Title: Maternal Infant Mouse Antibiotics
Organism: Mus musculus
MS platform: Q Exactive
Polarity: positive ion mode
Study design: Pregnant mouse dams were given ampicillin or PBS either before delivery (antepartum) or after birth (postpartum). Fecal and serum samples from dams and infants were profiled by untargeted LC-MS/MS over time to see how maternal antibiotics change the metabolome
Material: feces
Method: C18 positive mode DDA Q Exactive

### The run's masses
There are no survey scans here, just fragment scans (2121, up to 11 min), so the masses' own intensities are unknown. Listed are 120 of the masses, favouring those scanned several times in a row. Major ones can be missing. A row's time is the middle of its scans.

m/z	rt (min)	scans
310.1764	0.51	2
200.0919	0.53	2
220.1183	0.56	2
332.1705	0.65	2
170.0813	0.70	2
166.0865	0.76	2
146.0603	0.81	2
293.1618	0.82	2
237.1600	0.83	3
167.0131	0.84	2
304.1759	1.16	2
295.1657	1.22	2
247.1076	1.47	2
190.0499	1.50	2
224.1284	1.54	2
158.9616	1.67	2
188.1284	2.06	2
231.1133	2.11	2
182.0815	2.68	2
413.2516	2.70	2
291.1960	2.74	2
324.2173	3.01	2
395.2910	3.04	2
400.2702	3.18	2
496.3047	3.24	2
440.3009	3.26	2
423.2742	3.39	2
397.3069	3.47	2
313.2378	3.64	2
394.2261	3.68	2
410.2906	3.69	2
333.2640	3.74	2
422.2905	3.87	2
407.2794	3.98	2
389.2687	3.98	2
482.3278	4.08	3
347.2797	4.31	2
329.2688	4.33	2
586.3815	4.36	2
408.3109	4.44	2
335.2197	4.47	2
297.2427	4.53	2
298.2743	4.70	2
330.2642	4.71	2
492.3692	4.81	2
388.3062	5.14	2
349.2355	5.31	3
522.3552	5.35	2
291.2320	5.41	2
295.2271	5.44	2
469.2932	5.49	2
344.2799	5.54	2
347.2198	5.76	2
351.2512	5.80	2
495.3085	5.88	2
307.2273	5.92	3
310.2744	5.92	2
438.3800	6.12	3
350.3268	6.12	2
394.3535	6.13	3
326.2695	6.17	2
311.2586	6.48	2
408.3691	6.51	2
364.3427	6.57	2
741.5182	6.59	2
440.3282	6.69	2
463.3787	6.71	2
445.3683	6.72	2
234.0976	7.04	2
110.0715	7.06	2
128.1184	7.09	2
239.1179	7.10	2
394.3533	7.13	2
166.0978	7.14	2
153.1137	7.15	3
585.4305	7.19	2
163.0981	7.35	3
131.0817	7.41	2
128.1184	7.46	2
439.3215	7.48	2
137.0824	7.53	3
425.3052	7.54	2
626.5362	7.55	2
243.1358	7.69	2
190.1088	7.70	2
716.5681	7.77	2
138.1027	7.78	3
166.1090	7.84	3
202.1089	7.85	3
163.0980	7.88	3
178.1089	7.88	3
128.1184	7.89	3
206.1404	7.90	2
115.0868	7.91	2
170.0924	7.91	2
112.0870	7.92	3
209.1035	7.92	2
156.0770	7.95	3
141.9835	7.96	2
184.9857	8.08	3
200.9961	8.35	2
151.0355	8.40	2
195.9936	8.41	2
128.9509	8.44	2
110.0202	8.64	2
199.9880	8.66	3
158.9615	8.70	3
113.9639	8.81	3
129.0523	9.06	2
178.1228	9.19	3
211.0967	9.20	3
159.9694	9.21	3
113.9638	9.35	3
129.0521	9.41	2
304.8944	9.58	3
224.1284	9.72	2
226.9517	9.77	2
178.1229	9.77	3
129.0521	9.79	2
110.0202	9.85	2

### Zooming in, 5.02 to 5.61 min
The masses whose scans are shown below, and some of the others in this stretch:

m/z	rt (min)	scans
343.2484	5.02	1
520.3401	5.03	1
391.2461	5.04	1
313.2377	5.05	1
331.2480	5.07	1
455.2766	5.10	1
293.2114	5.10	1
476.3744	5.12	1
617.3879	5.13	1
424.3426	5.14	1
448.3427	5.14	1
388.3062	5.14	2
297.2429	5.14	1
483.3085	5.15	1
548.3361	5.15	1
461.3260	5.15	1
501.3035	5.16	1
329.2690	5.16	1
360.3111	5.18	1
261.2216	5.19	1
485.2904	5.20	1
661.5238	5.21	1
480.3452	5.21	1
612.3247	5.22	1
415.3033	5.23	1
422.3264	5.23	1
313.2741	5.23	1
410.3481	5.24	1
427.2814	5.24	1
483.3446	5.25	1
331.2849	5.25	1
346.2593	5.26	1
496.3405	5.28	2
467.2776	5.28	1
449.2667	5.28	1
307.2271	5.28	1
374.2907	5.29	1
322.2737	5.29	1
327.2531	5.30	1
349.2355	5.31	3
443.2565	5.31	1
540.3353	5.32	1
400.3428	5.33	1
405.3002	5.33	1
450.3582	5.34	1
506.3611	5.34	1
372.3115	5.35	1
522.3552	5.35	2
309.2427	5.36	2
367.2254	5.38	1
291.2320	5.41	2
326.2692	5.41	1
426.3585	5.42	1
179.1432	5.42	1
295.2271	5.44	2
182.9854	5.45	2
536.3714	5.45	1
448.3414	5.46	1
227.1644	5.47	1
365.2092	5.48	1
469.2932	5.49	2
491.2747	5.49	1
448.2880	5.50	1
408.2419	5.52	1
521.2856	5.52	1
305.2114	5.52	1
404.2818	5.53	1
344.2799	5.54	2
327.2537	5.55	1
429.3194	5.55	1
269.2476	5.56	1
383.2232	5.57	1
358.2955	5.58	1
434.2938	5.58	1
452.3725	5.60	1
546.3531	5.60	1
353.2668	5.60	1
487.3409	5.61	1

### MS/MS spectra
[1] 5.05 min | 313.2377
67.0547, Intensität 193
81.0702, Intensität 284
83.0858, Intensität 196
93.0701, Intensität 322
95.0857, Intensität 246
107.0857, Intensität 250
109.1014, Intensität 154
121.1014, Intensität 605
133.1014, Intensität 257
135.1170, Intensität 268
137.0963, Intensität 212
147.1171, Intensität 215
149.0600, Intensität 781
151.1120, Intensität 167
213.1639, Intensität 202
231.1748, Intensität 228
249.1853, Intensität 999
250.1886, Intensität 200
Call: [M+H]+ of C18H32O4; a weak lead is dimethyl (E)-hexadec-7-enedioate, COC(=O)CCCCCC=CCCCCCCCC(=O)OC or something close to it. Confidence 0.50.
Candidates for C18H32O4 [M+H]+, with the chance of each:
  dimethyl (E)-hexadec-7-enedioate, COC(=O)CCCCCC=CCCCCCCCC(=O)OC: 35%
  something else: 65%
Assigned peaks:
  67.0547 C5H7+
  81.0702 C6H9+
  83.0858 C6H11+
  93.0701 C7H9+
  95.0857 C7H11+
  107.0857 C8H11+
  109.1014 C8H13+
  137.0963 C9H13O+
  147.1171 C11H15+
  149.0600 C9H9O2+
  151.1120 C10H15O+
  213.1639 C16H21+
  231.1748 C16H23O+
  249.1853 C16H25O2+

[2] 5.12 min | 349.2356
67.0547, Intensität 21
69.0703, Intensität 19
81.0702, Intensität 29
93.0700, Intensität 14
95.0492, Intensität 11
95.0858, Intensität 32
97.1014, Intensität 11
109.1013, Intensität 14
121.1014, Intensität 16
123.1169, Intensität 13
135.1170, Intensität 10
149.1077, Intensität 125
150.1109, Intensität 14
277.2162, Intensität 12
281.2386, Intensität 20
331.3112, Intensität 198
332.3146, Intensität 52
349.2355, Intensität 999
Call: Tentative composition C19H34NaO4+. A better scan would help confirm this.

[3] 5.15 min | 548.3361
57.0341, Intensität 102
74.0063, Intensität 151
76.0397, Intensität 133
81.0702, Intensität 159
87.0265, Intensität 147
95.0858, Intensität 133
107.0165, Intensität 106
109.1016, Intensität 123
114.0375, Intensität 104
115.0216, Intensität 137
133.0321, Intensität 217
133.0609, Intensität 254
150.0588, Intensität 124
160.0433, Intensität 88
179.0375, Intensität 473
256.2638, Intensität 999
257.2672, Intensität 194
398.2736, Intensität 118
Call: Tentative composition C26H50N3O7S+. Confidence 0.77.
Assigned peaks:
  57.0341 C3H5O+
  74.0063 C2H4NS+
  76.0397 C2H6NO2+
  81.0702 C6H9+
  87.0265 C4H7S+
  95.0858 C7H11+
  107.0165 C3H7O2S+
  109.1016 C8H13+
  114.0375 C5H8NS+
  115.0216 C5H7OS+
  133.0321 C5H9O2S+
  133.0609 C4H9N2O3+
  150.0588 C5H12NO2S+
  160.0433 C6H10NO2S+
  179.0375 C6H11O4S+
  256.2638 C16H34NO+
  398.2736 C22H40NO3S+

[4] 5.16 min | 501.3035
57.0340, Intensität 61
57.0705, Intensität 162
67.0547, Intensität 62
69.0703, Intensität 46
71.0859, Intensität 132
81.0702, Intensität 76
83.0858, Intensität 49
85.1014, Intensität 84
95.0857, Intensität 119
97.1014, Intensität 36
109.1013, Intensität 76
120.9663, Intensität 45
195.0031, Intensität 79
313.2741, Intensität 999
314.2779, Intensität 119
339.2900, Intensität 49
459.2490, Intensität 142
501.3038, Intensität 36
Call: Small ions: 109.1013 C8H13+, 95.0857 C7H11+, 85.1014 C6H13+, 81.0702 C6H9+, 71.0859 C5H11+, 67.0547 C5H7+, 57.0705 C4H9+, 57.0340 C3H5O+. Candidate ion formulas, none certain: C24H46NaO9+, score 0.13. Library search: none.

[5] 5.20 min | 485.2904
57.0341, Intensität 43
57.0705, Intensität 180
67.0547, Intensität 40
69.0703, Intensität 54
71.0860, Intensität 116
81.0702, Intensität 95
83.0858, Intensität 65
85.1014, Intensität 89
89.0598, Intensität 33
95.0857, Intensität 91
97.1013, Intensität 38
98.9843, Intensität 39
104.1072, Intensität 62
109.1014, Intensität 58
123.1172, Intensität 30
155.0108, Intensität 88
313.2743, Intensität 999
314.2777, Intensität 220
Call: Tentatively the lipid LPG 16:0 (C22H45O9P, [M+H]+). Confidence 0.66.
Assigned peaks:
  57.0341 C3H5O+
  57.0705 C4H9+
  69.0703 C5H9+
  71.0860 C5H11+
  81.0702 C6H9+
  83.0858 C6H11+
  85.1014 C6H13+
  95.0857 C7H11+
  109.1014 C8H13+
  155.0108 C3H8O5P+
  313.2743 C19H37O3+

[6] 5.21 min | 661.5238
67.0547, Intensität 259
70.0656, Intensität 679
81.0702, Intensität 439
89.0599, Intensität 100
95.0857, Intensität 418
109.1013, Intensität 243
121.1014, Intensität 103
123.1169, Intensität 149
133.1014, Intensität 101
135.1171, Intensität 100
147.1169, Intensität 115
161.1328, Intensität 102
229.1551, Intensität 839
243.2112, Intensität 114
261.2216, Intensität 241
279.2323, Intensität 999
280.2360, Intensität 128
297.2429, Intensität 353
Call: Small ions: 161.1328 C12H17+, 147.1169 C11H15+, 123.1169 C9H15+, 109.1013 C8H13+, 95.0857 C7H11+, 89.0599 C4H9O2+, 81.0702 C6H9+, 70.0656 C4H8N+, 67.0547 C5H7+. Possible markers: 70.0656 (proline immonium). No formula scored well. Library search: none.

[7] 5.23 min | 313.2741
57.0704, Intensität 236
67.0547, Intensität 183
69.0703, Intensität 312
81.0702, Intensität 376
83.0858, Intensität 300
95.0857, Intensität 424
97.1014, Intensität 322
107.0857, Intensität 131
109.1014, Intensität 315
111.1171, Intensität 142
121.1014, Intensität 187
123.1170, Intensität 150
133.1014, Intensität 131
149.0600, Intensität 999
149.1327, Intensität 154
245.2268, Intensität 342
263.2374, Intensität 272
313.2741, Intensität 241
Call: Composition C19H37O3+; not identified further. Confidence 1.00. Likely class: Fatty Acyls.
Assigned peaks:
  57.0704 C4H9+
  67.0547 C5H7+
  69.0703 C5H9+
  81.0702 C6H9+
  83.0858 C6H11+
  95.0857 C7H11+
  97.1014 C7H13+
  107.0857 C8H11+
  109.1014 C8H13+
  111.1171 C8H15+
  123.1170 C9H15+
  149.1327 C11H17+
  245.2268 C18H29+
  263.2374 C18H31O+
  313.2741 precursor

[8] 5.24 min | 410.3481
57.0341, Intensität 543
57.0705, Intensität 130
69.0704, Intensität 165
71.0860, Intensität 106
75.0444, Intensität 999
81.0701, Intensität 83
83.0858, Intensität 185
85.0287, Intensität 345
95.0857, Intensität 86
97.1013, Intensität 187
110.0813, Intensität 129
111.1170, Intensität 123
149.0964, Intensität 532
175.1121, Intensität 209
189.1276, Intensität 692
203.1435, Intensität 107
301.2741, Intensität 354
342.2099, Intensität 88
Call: [M+NH4]+ of C21H44O6; a weak lead is 3-[2-[2-(2-dodecoxyethoxy)ethoxy]ethoxy]propane-1,2-diol, CCCCCCCCCCCCOCCOCCOCCOCC(O)CO or something close to it. Confidence 0.51.
Assigned peaks:
  57.0341 C3H5O+
  57.0705 C4H9+
  69.0704 C5H9+
  71.0860 C5H11+
  75.0444 C3H7O2+
  81.0701 C6H9+
  83.0858 C6H11+
  85.0287 C4H5O2+
  95.0857 C7H11+
  97.1013 C7H13+
  111.1170 C8H15+
  149.0964 C10H13O+
  175.1121 C12H15O+
  189.1276 C13H17O+
  203.1435 C14H19O+
  301.2741 C18H37O3+

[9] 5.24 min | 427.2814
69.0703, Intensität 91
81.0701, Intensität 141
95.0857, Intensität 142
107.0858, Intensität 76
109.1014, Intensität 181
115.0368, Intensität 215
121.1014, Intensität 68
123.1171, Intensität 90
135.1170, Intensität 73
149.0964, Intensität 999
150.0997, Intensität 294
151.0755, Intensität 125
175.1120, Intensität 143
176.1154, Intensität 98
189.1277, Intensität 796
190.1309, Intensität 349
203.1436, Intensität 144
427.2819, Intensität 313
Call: [M+Na]+ of C25H40O4; a weak lead is methyl (3alpha)-3-hydroxy-12-oxocholan-24-oate, COC(=O)CCC(C)C1CCC2C3CCC4CC(O)CCC4(C)C3CC(=O)C12C or something close to it. This ion alone may not settle the call. Confidence 0.53.
Assigned peaks:
  69.0703 C5H9+
  81.0701 C6H9+
  95.0857 C7H11+
  107.0858 C8H11+
  109.1014 C8H13+
  115.0368 C3H8NaO3+
  123.1171 C9H15+
  149.0964 C10H13O+
  151.0755 C9H11O2+
  175.1120 C12H15O+
  189.1277 C13H17O+
  203.1436 C14H19O+
  427.2819 precursor

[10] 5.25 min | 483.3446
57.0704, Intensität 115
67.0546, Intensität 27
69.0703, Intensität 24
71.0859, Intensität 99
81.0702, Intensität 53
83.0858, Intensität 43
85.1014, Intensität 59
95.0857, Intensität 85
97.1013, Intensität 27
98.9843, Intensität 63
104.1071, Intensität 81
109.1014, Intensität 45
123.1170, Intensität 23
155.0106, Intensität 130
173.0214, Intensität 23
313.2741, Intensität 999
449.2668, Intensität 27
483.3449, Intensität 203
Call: Tentative composition C29H48NaO4+. This ion alone may not settle the call. Confidence 0.69.
Assigned peaks:
  57.0704 C4H9+
  71.0859 C5H11+
  81.0702 C6H9+
  83.0858 C6H11+
  85.1014 C6H13+
  95.0857 C7H11+
  109.1014 C8H13+
  313.2741 C19H37O3+
  483.3449 precursor

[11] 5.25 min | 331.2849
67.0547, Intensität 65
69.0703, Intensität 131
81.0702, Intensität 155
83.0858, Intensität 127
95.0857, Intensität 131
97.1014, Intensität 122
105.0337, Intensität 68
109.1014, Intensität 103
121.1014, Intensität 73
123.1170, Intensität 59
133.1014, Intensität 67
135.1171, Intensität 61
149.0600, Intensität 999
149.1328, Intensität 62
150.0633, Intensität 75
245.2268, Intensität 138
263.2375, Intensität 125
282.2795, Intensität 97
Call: Likely formula C19H38O4 ([M+H]+, ion C19H39O4+). Confidence 0.99.
Candidates for C19H38O4 [M+H]+, with the chance of each:
  methyl 9,18-dihydroxyoctadecanoate, COC(=O)CCCCCCCC(O)CCCCCCCCCO: 14%
  methyl 10,18-dihydroxyoctadecanoate, COC(=O)CCCCCCCCC(O)CCCCCCCCO: 13%
  methyl 9,10-dihydroxyoctadecanoate, CCCCCCCCC(O)C(O)CCCCCCCC(=O)OC: 4%
  something else: 69%
Assigned peaks:
  67.0547 C5H7+
  69.0703 C5H9+
  81.0702 C6H9+
  83.0858 C6H11+
  95.0857 C7H11+
  97.1014 C7H13+
  109.1014 C8H13+
  123.1170 C9H15+
  149.1328 C11H17+
  245.2268 C18H29+
  263.2375 C18H31O+

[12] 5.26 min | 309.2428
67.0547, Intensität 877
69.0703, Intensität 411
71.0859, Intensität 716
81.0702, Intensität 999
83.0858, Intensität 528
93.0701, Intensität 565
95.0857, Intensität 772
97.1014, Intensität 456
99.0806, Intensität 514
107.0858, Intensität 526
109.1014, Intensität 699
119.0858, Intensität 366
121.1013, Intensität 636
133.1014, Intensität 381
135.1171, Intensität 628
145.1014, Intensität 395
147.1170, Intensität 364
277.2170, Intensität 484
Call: Tentatively the lipid FA 18:3;O methyl ester (C19H32O3, [M+H]+). Confidence 0.62.
Assigned peaks:
  67.0547 C5H7+
  69.0703 C5H9+
  71.0859 C5H11+
  81.0702 C6H9+
  83.0858 C6H11+
  93.0701 C7H9+
  95.0857 C7H11+
  97.1014 C7H13+
  99.0806 C6H11O+
  107.0858 C8H11+
  109.1014 C8H13+
  119.0858 C9H11+
  145.1014 C11H13+
  147.1170 C11H15+
  277.2170 C18H29O2+ (loss of CH4O)

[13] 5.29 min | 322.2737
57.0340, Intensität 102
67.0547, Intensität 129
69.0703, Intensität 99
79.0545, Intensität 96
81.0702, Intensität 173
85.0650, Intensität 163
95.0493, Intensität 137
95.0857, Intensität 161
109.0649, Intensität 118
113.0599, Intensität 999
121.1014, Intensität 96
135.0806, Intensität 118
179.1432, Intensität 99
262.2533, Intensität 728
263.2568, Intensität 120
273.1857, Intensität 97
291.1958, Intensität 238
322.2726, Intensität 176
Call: Tentative composition C20H36NO2+. Confidence 0.66.
Assigned peaks:
  57.0340 C3H5O+
  67.0547 C5H7+
  69.0703 C5H9+
  79.0545 C6H7+
  81.0702 C6H9+
  85.0650 C5H9O+
  95.0493 C6H7O+
  95.0857 C7H11+
  109.0649 C7H9O+
  113.0599 C6H9O2+
  135.0806 C9H11O+
  179.1432 C12H19O+
  262.2533 C18H32N+ (loss of C2H4O2)
  322.2726 precursor

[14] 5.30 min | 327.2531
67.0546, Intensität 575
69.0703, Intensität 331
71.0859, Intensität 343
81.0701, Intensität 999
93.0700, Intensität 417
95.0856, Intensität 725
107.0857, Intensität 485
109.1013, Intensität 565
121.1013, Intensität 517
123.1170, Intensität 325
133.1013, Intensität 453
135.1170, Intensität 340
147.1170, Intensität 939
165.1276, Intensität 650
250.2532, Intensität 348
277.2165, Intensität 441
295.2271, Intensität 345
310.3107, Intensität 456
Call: Likely formula C19H34O4 ([M+H]+, ion C19H35O4+). Confidence 0.83.
Assigned peaks:
  67.0546 C5H7+
  69.0703 C5H9+
  71.0859 C5H11+
  81.0701 C6H9+
  93.0700 C7H9+
  95.0856 C7H11+
  107.0857 C8H11+
  109.1013 C8H13+
  123.1170 C9H15+
  147.1170 C11H15+
  165.1276 C11H17O+
  277.2165 C18H29O2+
  295.2271 C18H31O3+ (loss of CH4O)

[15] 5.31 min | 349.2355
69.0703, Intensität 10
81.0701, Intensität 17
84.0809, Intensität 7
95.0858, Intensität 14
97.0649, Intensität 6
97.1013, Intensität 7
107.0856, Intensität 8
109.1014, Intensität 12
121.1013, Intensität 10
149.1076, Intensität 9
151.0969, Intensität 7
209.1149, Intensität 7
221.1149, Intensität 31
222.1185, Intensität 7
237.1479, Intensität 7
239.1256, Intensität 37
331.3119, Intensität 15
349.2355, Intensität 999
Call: Comes out with scan 14, and the two masses fit one molecule, C19H34O4, as [M+H]+ there and [M+Na]+ here. Without that clue: Small ions: 151.0969 C6H15O4+, 149.1076 C9H13N2+, 109.1014 C8H13+, 107.0856 C8H11+, 97.1013 C7H13+, 97.0649 C6H9O+, 95.0858 C7H11+, 84.0809 C5H10N+, 81.0701 C6H9+, 69.0703 C5H9+. Possible markers: 84.0809 (lysine or pipecolate immonium). No formula scored well. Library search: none.

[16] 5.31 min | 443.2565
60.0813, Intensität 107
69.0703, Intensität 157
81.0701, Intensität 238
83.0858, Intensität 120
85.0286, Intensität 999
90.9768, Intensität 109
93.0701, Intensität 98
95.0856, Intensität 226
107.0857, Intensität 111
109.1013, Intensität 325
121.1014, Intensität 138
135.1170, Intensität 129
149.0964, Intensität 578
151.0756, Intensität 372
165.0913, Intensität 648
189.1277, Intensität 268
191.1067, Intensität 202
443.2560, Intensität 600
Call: Comes out with scan 9, and together they fit one molecule, C25H40O4, as [M+Na]+ there and [M+K]+ here. [M+K]+ of C25H40O4; probably methyl (3alpha)-3-hydroxy-12-oxocholan-24-oate, COC(=O)CCC(C)C1CCC2C3CCC4CC(O)CCC4(C)C3CC(=O)C12C or a near isomer. This ion alone may not settle the call. Confidence 0.82.
Assigned peaks:
  69.0703 C5H9+
  81.0701 C6H9+
  83.0858 C6H11+
  85.0286 C4H5O2+
  93.0701 C7H9+
  95.0856 C7H11+
  107.0857 C8H11+
  109.1013 C8H13+
  149.0964 C10H13O+
  151.0756 C9H11O2+
  165.0913 C10H13O2+
  189.1277 C13H17O+
  191.1067 C12H15O2+
  443.2560 precursor

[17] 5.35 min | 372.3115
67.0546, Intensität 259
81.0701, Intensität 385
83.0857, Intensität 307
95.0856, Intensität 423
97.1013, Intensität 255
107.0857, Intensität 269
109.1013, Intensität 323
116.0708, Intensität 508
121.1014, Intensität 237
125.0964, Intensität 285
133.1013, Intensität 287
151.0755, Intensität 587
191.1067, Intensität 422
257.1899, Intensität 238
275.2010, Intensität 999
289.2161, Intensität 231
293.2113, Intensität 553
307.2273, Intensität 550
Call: Composition C21H42NO4+; not identified further. A better scan would help confirm this. Confidence 0.96.
Assigned peaks:
  67.0546 C5H7+
  81.0701 C6H9+
  83.0857 C6H11+
  95.0856 C7H11+
  97.1013 C7H13+
  107.0857 C8H11+
  109.1013 C8H13+
  125.0964 C8H13O+
  151.0755 C9H11O2+
  191.1067 C12H15O2+

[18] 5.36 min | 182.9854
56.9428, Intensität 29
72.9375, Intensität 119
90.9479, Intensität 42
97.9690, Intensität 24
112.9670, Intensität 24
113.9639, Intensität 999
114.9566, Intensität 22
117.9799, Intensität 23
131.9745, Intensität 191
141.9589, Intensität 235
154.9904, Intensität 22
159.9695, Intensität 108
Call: Likely inorganic or metal-containing ion. Confidence 0.80.

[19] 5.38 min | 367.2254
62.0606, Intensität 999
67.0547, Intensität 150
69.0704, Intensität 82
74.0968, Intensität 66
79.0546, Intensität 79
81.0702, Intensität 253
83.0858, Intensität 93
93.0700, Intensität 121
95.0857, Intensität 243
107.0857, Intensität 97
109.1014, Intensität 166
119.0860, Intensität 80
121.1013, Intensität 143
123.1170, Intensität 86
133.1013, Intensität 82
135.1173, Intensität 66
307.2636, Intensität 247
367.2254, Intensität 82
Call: Small ions: 123.1170 C9H15+, 119.0860 C9H11+, 109.1014 C8H13+, 107.0857 C8H11+, 95.0857 C7H11+, 93.0700 C7H9+, 83.0858 C6H11+, 81.0702 C6H9+, 79.0546 C6H7+, 74.0968 C4H12N+, 69.0704 C5H9+, 67.0547 C5H7+, 62.0606 C2H8NO+. No formula scored well. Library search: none.

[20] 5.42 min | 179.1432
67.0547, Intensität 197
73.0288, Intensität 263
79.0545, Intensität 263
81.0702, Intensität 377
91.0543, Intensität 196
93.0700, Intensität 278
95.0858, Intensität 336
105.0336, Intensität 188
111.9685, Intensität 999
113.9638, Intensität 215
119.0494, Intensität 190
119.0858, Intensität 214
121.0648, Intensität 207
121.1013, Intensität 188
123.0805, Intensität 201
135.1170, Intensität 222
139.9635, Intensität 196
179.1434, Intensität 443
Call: Composition C12H19O+; not identified further. Confidence 0.99.
Candidates for C12H18O [M+H]+, with the chance of each:
  Propofol, CC(C)c1cccc(C(C)C)c1O: 27%
  3-(6,6-dimethyl-2-bicyclo[3.1.1]hept-2-enyl)propanal, CC1(C)C2CC=C(CCC=O)C1C2: 5%
  C=C1C2CCC(C2)C1(C)CCC=O: 4%
  dodeca-2,4,6-trienal, CCCCCC=CC=CC=CC=O: 3%
  something else: 61%
Assigned peaks:
  67.0547 C5H7+
  79.0545 C6H7+
  81.0702 C6H9+ (loss of C6H10O)
  91.0543 C7H7+ (loss of C5H12O)
  93.0700 C7H9+ (loss of C5H10O)
  95.0858 C7H11+ (loss of C5H8O)
  119.0858 C9H11+ (loss of C3H8O)
  121.0648 C8H9O+ (loss of C4H10)
  123.0805 C8H11O+ (loss of C4H8)
  179.1434 precursor

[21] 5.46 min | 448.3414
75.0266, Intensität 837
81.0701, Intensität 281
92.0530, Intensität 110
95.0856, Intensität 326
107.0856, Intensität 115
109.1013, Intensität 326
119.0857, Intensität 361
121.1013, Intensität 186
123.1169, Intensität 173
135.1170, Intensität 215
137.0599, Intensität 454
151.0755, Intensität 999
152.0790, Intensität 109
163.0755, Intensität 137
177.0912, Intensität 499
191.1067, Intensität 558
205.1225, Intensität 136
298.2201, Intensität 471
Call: Tentative composition C25H47NNaO4+. This ion alone may not settle the call. Confidence 0.73.
Assigned peaks:
  81.0701 C6H9+
  95.0856 C7H11+
  107.0856 C8H11+
  109.1013 C8H13+
  119.0857 C9H11+
  123.1169 C9H15+
  137.0599 C8H9O2+
  151.0755 C9H11O2+
  163.0755 C10H11O2+
  177.0912 C11H13O2+
  191.1067 C12H15O2+
  205.1225 C13H17O2+

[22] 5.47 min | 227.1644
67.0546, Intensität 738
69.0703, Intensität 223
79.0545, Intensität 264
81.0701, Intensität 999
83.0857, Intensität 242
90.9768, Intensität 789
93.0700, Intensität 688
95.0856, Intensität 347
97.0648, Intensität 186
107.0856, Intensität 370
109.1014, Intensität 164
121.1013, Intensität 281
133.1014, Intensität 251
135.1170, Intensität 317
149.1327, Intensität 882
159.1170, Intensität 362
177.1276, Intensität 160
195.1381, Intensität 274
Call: Likely formula C13H22O3 ([M+H]+, ion C13H23O3+). Confidence 0.86.
Assigned peaks:
  67.0546 C5H7+
  69.0703 C5H9+
  79.0545 C6H7+
  81.0701 C6H9+
  83.0857 C6H11+
  93.0700 C7H9+
  95.0856 C7H11+
  97.0648 C6H9O+
  107.0856 C8H11+
  109.1014 C8H13+
  149.1327 C11H17+ (loss of C2H6O3)
  159.1170 C12H15+
  177.1276 C12H17O+
  195.1381 C12H19O2+ (loss of CH4O)

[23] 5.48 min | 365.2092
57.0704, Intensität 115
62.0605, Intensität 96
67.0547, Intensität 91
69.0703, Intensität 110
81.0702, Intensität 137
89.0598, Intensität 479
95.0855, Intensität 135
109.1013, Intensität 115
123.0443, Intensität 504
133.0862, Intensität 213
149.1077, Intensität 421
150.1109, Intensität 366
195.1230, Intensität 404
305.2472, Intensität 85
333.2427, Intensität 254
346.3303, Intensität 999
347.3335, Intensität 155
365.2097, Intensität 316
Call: Composition C19H34KO4+; not identified further. This ion alone may not settle the call.

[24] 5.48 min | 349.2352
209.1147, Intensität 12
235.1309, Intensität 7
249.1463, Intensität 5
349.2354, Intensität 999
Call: Comes out with scan 14, and together they fit one molecule, C19H34O4, as [M+H]+ there and [M+Na]+ here. The ion is then C19H34NaO4+.
Assigned peaks:
  209.1147 C10H18NaO3+
  235.1309 C12H20NaO3+
  249.1463 C13H22NaO3+
  349.2354 precursor

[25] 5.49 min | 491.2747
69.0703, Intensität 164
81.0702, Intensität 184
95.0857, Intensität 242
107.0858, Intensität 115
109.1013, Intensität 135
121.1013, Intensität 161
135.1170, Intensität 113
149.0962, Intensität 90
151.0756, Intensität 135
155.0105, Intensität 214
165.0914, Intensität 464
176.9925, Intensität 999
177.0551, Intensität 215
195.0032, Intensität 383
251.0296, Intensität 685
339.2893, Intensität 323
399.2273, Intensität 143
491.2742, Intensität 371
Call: Tentatively the lipid LPG O-16:1 (C22H45O8P, [M+Na]+). Confidence 0.65.
Assigned peaks:
  69.0703 C5H9+
  81.0702 C6H9+
  95.0857 C7H11+
  107.0858 C8H11+
  109.1013 C8H13+
  149.0962 C10H13O+
  151.0756 C9H11O2+
  165.0914 C10H13O2+
  176.9925 C3H7NaO5P+
  177.0551 C10H9O3+
  195.0032 C3H9NaO6P+
  251.0296 C6H13NaO7P+
  339.2893 C21H39O3+
  399.2273 C19H37NaO5P+ (loss of C3H8O3)
  491.2742 precursor

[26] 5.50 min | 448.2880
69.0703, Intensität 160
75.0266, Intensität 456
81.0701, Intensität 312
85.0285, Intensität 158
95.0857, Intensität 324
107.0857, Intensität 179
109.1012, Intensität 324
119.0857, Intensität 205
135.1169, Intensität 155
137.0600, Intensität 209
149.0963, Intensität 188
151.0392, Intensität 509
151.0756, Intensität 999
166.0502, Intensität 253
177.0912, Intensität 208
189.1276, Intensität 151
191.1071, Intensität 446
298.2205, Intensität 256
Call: Likely formula C26H41NO3S ([M+H]+, ion C26H42NO3S+). Confidence 0.88.
Candidates for C26H41NO3S [M+H]+, with the chance of each:
  CSCCNC(=O)C(C)CCCC(C)=CCCC1(C)CCc2cc(O)c(C)c(C)c2O1 (in silico): 16%
  something else: 84%
Assigned peaks:
  69.0703 C5H9+
  75.0266 C3H7S+
  81.0701 C6H9+
  85.0285 C4H5O2+
  95.0857 C7H11+
  107.0857 C8H11+
  109.1012 C8H13+
  119.0857 C9H11+
  137.0600 C8H9O2+
  149.0963 C10H13O+
  151.0392 C8H7O3+
  151.0756 C9H11O2+
  166.0502 C8H8NO3+
  177.0912 C11H13O2+
  189.1276 C13H17O+
  191.1071 C12H15O2+
  298.2205 C17H32NOS+

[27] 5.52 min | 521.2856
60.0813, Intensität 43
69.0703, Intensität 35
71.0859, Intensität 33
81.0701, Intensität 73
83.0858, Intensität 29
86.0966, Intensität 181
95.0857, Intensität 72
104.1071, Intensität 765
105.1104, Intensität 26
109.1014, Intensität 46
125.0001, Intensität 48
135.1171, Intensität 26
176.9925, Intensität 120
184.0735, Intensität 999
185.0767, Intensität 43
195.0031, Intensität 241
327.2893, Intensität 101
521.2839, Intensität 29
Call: Small ions: 104.1071 C5H14NO+, 95.0857 C7H11+, 86.0966 C5H12N+, 81.0701 C6H9+. Possible markers: 104.1071 (choline). No formula scored well. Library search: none.

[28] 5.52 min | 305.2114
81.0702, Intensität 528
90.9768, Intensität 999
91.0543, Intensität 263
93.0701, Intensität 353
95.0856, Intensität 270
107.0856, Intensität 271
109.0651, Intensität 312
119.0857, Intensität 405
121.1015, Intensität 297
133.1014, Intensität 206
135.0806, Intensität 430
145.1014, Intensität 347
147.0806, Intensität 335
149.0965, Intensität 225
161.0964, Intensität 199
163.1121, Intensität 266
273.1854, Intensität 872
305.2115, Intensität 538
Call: Composition C19H29O3+; not identified further. Confidence 1.00.
Assigned peaks:
  81.0702 C6H9+
  91.0543 C7H7+
  93.0701 C7H9+
  95.0856 C7H11+
  107.0856 C8H11+
  109.0651 C7H9O+
  119.0857 C9H11+
  135.0806 C9H11O+
  145.1014 C11H13+
  147.0806 C10H11O+
  149.0965 C10H13O+
  161.0964 C11H13O+
  163.1121 C11H15O+
  273.1854 C18H25O2+ (loss of CH4O)
  305.2115 precursor

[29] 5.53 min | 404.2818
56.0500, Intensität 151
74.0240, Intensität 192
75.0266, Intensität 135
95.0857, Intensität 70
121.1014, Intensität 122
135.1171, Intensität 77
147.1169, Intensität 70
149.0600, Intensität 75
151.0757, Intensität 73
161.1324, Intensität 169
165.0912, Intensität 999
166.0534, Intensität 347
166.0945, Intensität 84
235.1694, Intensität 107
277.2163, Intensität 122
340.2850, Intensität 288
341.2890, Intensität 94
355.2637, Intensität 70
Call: Small ions: 161.1324 C12H17+, 151.0757 C9H11O2+, 147.1169 C11H15+, 95.0857 C7H11+, 74.0240 C2H4NO2+, 56.0500 C3H6N+. No formula scored well. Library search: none.

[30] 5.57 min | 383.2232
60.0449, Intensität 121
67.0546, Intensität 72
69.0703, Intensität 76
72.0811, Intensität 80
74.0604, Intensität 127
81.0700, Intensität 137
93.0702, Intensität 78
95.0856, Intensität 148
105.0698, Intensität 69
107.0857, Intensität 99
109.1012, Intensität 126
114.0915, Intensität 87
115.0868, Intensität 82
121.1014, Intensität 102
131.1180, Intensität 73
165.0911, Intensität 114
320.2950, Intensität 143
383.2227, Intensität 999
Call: Small ions: 131.1180 C6H15N2O+, 115.0868 C5H11N2O+, 114.0915 C6H12NO+, 109.1012 C8H13+, 107.0857 C8H11+, 105.0698 C8H9+, 95.0856 C7H11+, 93.0702 C7H9+, 81.0700 C6H9+, 74.0604 C3H8NO+, 72.0811 C4H10N+, 69.0703 C5H9+, 67.0546 C5H7+, 60.0449 C2H6NO+. No formula scored well. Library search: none.

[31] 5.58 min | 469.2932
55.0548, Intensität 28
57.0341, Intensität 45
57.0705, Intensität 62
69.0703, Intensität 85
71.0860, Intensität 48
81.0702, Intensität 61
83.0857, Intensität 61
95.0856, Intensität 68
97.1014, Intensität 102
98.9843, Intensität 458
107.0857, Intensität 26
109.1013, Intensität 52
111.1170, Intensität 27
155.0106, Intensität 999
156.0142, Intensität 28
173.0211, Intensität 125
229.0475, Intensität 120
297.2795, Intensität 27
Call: Comes out with scan 25, and the two masses fit one molecule, C22H45O8P, as [M+Na]+ there and [M+H]+ here. Lipid LPG O-16:1 (C22H45O8P, [M+H]+); chains and positions are not fixed. Confidence 0.91.
Assigned peaks:
  57.0341 C3H5O+
  57.0705 C4H9+
  69.0703 C5H9+
  71.0860 C5H11+
  81.0702 C6H9+
  83.0857 C6H11+
  95.0856 C7H11+
  97.1014 C7H13+
  98.9843 H4O4P+
  109.1013 C8H13+
  155.0106 C3H8O5P+
  173.0211 C3H10O6P+
  229.0475 C6H14O7P+

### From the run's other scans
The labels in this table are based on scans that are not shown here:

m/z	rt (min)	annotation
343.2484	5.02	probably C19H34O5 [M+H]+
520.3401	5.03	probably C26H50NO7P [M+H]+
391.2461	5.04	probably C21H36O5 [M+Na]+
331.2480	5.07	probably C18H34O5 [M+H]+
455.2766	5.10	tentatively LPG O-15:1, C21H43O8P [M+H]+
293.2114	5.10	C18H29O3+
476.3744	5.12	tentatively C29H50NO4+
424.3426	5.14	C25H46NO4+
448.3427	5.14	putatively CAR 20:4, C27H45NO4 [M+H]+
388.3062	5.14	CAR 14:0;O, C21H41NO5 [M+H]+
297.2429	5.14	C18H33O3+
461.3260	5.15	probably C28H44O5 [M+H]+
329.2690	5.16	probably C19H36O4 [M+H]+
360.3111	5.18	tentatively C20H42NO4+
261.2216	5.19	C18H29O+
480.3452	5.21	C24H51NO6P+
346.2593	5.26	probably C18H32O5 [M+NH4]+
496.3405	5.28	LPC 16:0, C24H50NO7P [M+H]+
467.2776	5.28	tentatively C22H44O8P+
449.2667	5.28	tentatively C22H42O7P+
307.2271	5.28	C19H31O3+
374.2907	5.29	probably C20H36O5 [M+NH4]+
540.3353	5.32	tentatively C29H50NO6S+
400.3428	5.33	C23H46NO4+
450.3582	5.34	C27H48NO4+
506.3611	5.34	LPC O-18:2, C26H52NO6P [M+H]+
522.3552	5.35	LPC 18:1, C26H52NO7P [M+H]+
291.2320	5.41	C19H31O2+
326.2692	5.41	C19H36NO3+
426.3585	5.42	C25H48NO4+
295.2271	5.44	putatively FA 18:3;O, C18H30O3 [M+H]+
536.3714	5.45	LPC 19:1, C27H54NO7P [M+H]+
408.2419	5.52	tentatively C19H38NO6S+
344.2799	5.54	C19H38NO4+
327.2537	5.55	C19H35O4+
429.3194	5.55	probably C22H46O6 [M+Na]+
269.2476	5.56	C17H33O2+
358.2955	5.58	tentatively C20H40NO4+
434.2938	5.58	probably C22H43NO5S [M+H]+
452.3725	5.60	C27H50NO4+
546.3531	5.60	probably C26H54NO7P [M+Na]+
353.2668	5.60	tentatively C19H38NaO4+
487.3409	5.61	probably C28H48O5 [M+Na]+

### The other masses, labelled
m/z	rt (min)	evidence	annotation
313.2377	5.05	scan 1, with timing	tentatively dimethyl (E)-hexadec-7-enedioate or an isomer, C18H32O4 [M+H]+, though it may just be [M+H-H2O]+ of the molecule that gives 331.2480 (C18H34O5)
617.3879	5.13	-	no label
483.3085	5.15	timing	probably [M+Na]+ of the molecule that gives 461.3260 (C28H44O5)
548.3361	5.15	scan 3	tentatively C26H50N3O7S+
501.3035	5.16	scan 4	no label
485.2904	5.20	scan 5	tentatively LPG 16:0, C22H45O9P [M+H]+
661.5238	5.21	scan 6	no label
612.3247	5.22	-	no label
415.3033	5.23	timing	probably [M+Na]+ of the molecule that gives 410.3481 (C21H44O6), usually a lab contaminant
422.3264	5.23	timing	probably [M+NH4]+ of the molecule that gives 443.2565 (C25H40O4)
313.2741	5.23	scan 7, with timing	probably [M+H-H2O]+ of the molecule that gives 331.2849 (C19H38O4)
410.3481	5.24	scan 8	tentatively 3-[2-[2-(2-dodecoxyethoxy)ethoxy]ethoxy]propane-1,2-diol or an isomer, C21H44O6 [M+NH4]+, usually a lab contaminant
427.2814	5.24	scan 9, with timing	probably [M+Na]+ of the molecule that gives 443.2565 (C25H40O4)
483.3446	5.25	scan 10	tentatively C29H48NaO4+
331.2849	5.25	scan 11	probably C19H38O4 [M+H]+
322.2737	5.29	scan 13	tentatively C20H36NO2+
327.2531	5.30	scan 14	probably C19H34O4 [M+H]+
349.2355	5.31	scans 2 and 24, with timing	probably [M+Na]+ of the molecule that gives 327.2531 (C19H34O4)
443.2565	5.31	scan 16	likely methyl (3alpha)-3-hydroxy-12-oxocholan-24-oate or an isomer, C25H40O4 [M+K]+
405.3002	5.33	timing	probably [M+H]+ of the molecule that gives 443.2565 (C25H40O4)
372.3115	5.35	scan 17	probably C21H42NO4+
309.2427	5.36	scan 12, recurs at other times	tentatively FA 18:3;O methyl ester, C19H32O3 [M+H]+ (perhaps background, or a peak's tail)
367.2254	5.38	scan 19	no label
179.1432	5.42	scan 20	C12H19O+
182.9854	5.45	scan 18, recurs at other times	probably an inorganic or metal-containing ion (perhaps background, or a peak's tail)
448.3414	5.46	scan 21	tentatively C25H47NNaO4+
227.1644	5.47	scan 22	probably C13H22O3 [M+H]+
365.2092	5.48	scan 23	probably C19H34KO4+
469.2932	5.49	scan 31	LPG O-16:1, C22H45O8P [M+H]+
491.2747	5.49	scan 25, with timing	probably [M+Na]+ of the molecule that gives 469.2932 (LPG O-16:1)
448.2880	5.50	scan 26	probably C26H41NO3S [M+H]+
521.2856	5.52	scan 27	no label
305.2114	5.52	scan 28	C19H29O3+
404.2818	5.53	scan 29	no label
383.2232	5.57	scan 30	no label

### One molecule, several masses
- At 5.15 min, 2 masses probably come from one molecule, C28H44O5: 461.3260 [M+H]+ and 483.3085 [M+Na]+.
- At 5.24 min, 2 masses probably come from one molecule, tentatively 3-[2-[2-(2-dodecoxyethoxy)ethoxy]ethoxy]propane-1,2-diol or an isomer (C21H44O6), usually a lab contaminant: 410.3481 [M+NH4]+ and 415.3033 [M+Na]+.
- At 5.25 min, 2 masses probably come from one molecule, C19H38O4: 331.2849 [M+H]+ and 313.2741 [M+H-H2O]+.
- At 5.30 min, 2 masses probably come from one molecule, C19H34O4: 327.2531 [M+H]+ and 349.2355 [M+Na]+.
- At 5.31 min, 4 masses probably come from one molecule, likely methyl (3alpha)-3-hydroxy-12-oxocholan-24-oate or an isomer (C25H40O4): 443.2565 [M+K]+, 405.3002 [M+H]+, 427.2814 [M+Na]+ and 422.3264 [M+NH4]+.
- At 5.49 min, 2 masses probably come from one molecule, LPG O-16:1 (C22H45O8P): 469.2932 [M+H]+ and 491.2747 [M+Na]+.